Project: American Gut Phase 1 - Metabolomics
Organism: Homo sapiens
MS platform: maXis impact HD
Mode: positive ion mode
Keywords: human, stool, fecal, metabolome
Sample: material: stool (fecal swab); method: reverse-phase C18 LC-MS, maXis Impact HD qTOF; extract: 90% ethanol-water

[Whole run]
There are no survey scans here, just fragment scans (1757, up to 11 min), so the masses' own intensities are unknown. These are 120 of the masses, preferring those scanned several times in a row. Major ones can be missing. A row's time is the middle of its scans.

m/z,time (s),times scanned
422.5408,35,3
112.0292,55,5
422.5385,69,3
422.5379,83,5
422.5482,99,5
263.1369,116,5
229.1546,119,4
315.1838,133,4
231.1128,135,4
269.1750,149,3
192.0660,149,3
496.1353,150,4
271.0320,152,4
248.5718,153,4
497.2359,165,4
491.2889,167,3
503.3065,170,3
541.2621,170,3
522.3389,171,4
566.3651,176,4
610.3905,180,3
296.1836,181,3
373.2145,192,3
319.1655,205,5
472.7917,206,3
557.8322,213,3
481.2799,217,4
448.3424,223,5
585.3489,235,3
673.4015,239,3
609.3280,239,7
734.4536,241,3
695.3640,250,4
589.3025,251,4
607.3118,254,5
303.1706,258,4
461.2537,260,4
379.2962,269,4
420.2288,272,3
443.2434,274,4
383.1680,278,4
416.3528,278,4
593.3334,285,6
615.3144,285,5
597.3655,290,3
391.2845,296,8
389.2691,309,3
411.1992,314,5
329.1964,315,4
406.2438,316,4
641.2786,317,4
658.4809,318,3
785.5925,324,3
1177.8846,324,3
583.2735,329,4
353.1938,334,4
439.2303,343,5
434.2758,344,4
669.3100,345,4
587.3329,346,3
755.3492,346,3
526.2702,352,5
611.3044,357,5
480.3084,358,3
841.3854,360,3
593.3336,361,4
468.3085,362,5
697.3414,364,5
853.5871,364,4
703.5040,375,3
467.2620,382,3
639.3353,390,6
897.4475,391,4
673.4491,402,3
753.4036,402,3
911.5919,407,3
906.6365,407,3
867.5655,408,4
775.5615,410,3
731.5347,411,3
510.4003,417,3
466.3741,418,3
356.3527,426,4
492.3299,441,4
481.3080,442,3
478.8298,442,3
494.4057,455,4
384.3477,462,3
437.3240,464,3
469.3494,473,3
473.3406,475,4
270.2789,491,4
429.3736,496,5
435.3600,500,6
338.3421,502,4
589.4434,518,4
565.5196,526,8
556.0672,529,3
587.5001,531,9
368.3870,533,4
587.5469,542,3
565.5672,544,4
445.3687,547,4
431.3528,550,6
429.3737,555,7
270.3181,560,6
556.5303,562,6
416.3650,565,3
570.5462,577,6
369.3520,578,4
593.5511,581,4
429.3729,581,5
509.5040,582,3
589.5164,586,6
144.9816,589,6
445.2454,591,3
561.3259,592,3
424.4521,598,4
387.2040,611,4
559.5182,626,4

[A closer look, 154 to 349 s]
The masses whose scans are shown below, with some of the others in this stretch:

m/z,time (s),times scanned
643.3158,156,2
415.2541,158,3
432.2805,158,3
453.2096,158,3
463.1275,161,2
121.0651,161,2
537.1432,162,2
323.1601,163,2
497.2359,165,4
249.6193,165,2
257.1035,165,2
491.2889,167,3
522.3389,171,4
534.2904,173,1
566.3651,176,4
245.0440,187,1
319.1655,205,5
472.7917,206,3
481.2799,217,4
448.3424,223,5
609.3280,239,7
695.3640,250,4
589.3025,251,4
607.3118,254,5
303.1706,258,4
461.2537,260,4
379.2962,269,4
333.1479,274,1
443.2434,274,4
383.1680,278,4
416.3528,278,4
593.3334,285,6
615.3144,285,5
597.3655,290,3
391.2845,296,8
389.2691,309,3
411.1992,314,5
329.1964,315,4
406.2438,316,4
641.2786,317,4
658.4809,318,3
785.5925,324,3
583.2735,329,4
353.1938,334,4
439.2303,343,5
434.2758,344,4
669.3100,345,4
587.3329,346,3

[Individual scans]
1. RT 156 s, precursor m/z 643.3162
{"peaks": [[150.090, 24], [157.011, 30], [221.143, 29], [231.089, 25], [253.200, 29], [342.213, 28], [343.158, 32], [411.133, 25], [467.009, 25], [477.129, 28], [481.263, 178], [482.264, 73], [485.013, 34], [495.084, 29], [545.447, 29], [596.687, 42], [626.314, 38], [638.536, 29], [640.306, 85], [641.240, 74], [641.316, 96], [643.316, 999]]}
Ion formula probably C26H52NaO16+. This scan alone may not settle the call.

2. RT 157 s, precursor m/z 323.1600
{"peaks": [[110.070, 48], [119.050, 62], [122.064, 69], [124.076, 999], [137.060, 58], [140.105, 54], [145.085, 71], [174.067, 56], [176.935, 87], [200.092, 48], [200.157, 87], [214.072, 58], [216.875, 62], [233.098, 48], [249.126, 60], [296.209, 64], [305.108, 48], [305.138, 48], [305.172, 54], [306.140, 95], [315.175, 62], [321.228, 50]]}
C16H23N2O5+; most likely C16H22N2O5 as [M+H]+. No structure assigned. (p = 0.82).
Assigned peaks:
- 124.076 C7H10NO+
- 137.060 C8H9O2+
- 145.085 C7H13O3+
- 200.092 C9H14NO4+

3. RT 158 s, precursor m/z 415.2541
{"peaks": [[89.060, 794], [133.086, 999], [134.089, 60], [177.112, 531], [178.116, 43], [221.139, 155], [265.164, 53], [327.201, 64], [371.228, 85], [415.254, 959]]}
Putatively Nonaethylene glycol (C18H38O10, [M+H]+): OCCOCCOCCOCCOCCOCCOCCOCCOCCO. Belongs to Organooxygen compounds.
Assigned peaks:
- 89.060 C4H9O2+ (*CCOCCO)
- 133.086 C6H13O3+ (*CCOCCOCCO)
- 177.112 C8H17O4+ (*CCOCCOCCOCCO)
- 221.139 C10H21O5+ (*CCOCCOCCOCCOCCO)
- 265.164 C12H25O6+ (*CCOCCOCCOCCOCCOCCO)
- 327.201 C14H31O8+ (*OCCOCCOCCOCCOCCOCCOCCO)
- 371.228 C16H35O9+ (C2H4O lost)
- 415.254 C18H39O10+ (precursor)

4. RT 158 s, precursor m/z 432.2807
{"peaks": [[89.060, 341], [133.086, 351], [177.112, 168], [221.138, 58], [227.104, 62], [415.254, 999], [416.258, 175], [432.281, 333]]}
Comes out with scan 3, and the two masses fit one molecule, C18H38O10, as [M+H]+ there and [M+NH4]+ here. [M+NH4]+ of C18H38O10, probably Nonaethylene glycol, OCCOCCOCCOCCOCCOCCOCCOCCOCCO. (p = 0.87). Class: Organooxygen compounds.
Structure candidates for C18H38O10 [M+NH4]+, most likely first:
- Nonaethylene glycol, OCCOCCOCCOCCOCCOCCOCCOCCOCCO 0.87
- something else 0.13
Assigned peaks:
- 89.060 C4H9O2+ (*CCOCCO)
- 133.086 C6H13O3+ (*CCOCCOCCO)
- 177.112 C8H17O4+ (*CCOCCOCCOCCO)
- 221.138 C10H21O5+ (*CCOCCOCCOCCOCCO)
- 415.254 C18H39O10+ (NH3 lost)
- 432.281 C18H42NO10+ (precursor)

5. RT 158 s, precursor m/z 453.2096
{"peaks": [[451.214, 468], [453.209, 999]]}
Comes out with scan 3, and together they fit one molecule, C18H38O10, as [M+H]+ there and [M+K]+ here. So this ion is probably C18H38KO10+.

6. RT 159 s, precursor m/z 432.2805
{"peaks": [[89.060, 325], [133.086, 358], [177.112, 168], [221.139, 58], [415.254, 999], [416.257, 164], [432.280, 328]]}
Elutes with scan 3, and together they fit one molecule, C18H38O10, as [M+H]+ there and [M+NH4]+ here. [M+NH4]+ of C18H38O10, probably Nonaethylene glycol, OCCOCCOCCOCCOCCOCCOCCOCCOCCO. (p = 0.87). Class: Organooxygen compounds.
Structure candidates for C18H38O10 [M+NH4]+, most likely first:
- Nonaethylene glycol, OCCOCCOCCOCCOCCOCCOCCOCCOCCO 0.87
- something else 0.13
Assigned peaks:
- 89.060 C4H9O2+ (*CCOCCO)
- 133.086 C6H13O3+ (*CCOCCOCCO)
- 177.112 C8H17O4+ (*CCOCCOCCOCCO)
- 221.139 C10H21O5+ (*CCOCCOCCOCCOCCO)
- 415.254 C18H39O10+ (NH3 lost)
- 432.280 C18H42NO10+ (precursor)

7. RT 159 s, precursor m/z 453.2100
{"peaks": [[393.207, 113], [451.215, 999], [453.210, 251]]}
Appears at about the same time as scan 3, and the two masses fit one molecule, C18H38O10, as [M+H]+ there and [M+K]+ here. That would make the ion C18H38KO10+.

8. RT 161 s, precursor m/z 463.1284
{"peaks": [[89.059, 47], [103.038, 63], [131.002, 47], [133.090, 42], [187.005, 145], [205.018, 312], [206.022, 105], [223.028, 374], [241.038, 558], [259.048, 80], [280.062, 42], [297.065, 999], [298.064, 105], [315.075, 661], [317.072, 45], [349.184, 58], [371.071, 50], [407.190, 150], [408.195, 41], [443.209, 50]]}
Candidate ion formulas, none certain: C20H23N4O7S+, score 0.56. If right, neutral C20H22N4O7S, [M+H]+. Assuming C20H23N4O7S+: peaks explained: 298.064 C15H12N3O2S+, 241.038 C7H13O7S+, 205.018 C8H5N4OS+, 187.005 C7H7O4S+, 103.038 C4H7O3+, 89.059 C4H9O2+.

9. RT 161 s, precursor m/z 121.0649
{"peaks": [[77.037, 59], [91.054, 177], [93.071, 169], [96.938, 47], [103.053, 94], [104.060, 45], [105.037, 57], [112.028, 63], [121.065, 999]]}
Composition C8H9O+; not identified further. This scan alone may not settle the call.

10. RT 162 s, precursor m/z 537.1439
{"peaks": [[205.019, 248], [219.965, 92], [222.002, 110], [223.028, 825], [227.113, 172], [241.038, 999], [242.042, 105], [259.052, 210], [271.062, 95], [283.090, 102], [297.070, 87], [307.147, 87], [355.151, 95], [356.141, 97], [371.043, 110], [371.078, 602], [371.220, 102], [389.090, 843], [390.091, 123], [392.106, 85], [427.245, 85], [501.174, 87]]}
Candidate ion formulas, none certain: C26H25N4O7S+, score 0.09.

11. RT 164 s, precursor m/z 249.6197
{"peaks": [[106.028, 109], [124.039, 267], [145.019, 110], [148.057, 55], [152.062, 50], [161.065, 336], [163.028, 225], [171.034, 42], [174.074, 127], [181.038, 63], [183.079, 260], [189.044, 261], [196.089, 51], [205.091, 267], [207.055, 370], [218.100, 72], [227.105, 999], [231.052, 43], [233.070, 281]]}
Unassigned.

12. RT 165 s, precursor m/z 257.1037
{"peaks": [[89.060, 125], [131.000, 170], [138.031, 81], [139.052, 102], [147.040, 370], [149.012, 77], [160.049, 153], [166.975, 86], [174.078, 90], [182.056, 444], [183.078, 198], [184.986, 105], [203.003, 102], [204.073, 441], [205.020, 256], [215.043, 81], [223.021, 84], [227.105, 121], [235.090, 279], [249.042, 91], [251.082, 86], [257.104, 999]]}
Low-mass fragments fit 89.060 C4H9O2+.

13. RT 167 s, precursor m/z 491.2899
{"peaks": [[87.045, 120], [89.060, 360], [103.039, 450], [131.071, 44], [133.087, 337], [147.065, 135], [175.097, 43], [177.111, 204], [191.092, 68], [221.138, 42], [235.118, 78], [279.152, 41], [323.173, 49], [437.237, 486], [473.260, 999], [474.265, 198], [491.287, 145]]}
Low-mass fragments fit 147.065 C6H11O4+, 103.039 C4H7O3+, 89.060 C4H9O2+.

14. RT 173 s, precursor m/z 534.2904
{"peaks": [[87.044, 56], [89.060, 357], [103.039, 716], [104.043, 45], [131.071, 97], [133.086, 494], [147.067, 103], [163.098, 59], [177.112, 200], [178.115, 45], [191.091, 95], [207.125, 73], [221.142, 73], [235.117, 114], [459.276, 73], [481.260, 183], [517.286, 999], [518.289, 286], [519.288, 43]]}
Low-mass fragments fit 163.098 C8H11N4+, 147.067 C7H7N4+, 133.086 C6H13O3+, 131.071 C6H11O3+, 103.039 C4H7O3+, 89.060 C4H9O2+, 87.044 C4H7O2+.

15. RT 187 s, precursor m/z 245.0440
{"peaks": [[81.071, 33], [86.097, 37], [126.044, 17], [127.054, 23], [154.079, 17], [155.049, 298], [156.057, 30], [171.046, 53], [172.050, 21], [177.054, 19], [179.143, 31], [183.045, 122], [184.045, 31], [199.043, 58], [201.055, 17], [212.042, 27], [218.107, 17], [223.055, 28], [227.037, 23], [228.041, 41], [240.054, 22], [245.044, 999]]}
Low-mass fragments fit 127.054 C10H7+.

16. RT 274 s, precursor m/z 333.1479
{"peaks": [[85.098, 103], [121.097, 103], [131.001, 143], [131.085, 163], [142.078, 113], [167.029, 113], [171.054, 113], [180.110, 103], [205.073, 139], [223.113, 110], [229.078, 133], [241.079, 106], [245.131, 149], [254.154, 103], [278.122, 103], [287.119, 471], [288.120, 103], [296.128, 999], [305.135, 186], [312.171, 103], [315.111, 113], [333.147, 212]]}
Low-mass fragments fit 121.097 C4H13N2O2+.

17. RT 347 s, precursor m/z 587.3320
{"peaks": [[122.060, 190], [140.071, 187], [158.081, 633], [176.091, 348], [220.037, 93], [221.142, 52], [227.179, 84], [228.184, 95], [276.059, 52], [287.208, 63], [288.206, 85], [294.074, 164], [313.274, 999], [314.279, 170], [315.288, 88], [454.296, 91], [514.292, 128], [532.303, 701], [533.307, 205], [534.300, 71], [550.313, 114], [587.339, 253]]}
Low-mass fragments fit 158.081 C7H12NO3+, 140.071 C7H10NO2+, 122.060 C7H8NO+.

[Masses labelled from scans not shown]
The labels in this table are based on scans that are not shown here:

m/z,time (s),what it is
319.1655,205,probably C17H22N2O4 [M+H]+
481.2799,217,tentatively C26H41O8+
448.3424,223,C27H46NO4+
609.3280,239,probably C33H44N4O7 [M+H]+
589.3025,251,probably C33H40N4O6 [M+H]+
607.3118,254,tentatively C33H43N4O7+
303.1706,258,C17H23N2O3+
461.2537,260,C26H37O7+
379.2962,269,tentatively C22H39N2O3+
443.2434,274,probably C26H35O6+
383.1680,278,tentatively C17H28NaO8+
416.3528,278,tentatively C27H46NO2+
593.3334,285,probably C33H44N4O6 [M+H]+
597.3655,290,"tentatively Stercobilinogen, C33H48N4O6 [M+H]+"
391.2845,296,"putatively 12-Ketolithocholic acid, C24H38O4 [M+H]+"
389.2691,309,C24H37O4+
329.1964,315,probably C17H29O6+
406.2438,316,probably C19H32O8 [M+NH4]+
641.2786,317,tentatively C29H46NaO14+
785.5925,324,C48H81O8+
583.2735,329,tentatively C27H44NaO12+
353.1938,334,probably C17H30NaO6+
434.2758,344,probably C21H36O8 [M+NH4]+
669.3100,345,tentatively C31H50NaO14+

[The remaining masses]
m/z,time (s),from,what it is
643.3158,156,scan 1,tentatively C26H52NaO16+
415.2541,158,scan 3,"putatively Nonaethylene glycol, C18H38O10 [M+H]+, usually a lab contaminant"
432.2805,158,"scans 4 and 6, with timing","probably [M+NH4]+ of the molecule that gives 415.2541 (putatively Nonaethylene glycol), usually a lab contaminant"
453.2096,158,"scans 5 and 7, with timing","probably [M+K]+ of the molecule that gives 415.2541 (putatively Nonaethylene glycol), usually a lab contaminant"
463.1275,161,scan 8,unlabelled
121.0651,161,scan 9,probably C8H9O+
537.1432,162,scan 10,unlabelled
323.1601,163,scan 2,probably C16H22N2O5 [M+H]+
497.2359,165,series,"probably an ethoxylated polymer, one of a series 44.026 Da apart in neutral mass"
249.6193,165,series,"probably an ethoxylated polymer, one of a series 44.026 Da apart in neutral mass"
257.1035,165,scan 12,unlabelled
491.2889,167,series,"probably an ethoxylated polymer, one of a series 44.026 Da apart in neutral mass"
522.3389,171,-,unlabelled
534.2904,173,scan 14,unlabelled
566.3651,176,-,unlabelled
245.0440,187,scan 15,unlabelled
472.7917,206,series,"probably an ethoxylated polymer, one of a series 44.026 Da apart in neutral mass"
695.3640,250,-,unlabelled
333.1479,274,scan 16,unlabelled
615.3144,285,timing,probably [M+Na]+ of the molecule that gives 593.3334 (C33H44N4O6)
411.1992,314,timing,probably [M+Na]+ of the molecule that gives 406.2438 (C19H32O8)
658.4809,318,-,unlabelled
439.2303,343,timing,probably [M+Na]+ of the molecule that gives 434.2758 (C21H36O8)
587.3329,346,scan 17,unlabelled

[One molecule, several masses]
- At 158 s, 3 masses probably come from one molecule, putatively Nonaethylene glycol (C18H38O10), usually a lab contaminant: 415.2541 [M+H]+, 432.2805 [M+NH4]+ and 453.2096 [M+K]+.
- At 285 s, 2 masses probably come from one molecule, C33H44N4O6: 593.3334 [M+H]+ and 615.3144 [M+Na]+.
- At 316 s, 2 masses probably come from one molecule, C19H32O8: 406.2438 [M+NH4]+ and 411.1992 [M+Na]+.
- At 344 s, 2 masses probably come from one molecule, C21H36O8: 434.2758 [M+NH4]+ and 439.2303 [M+Na]+.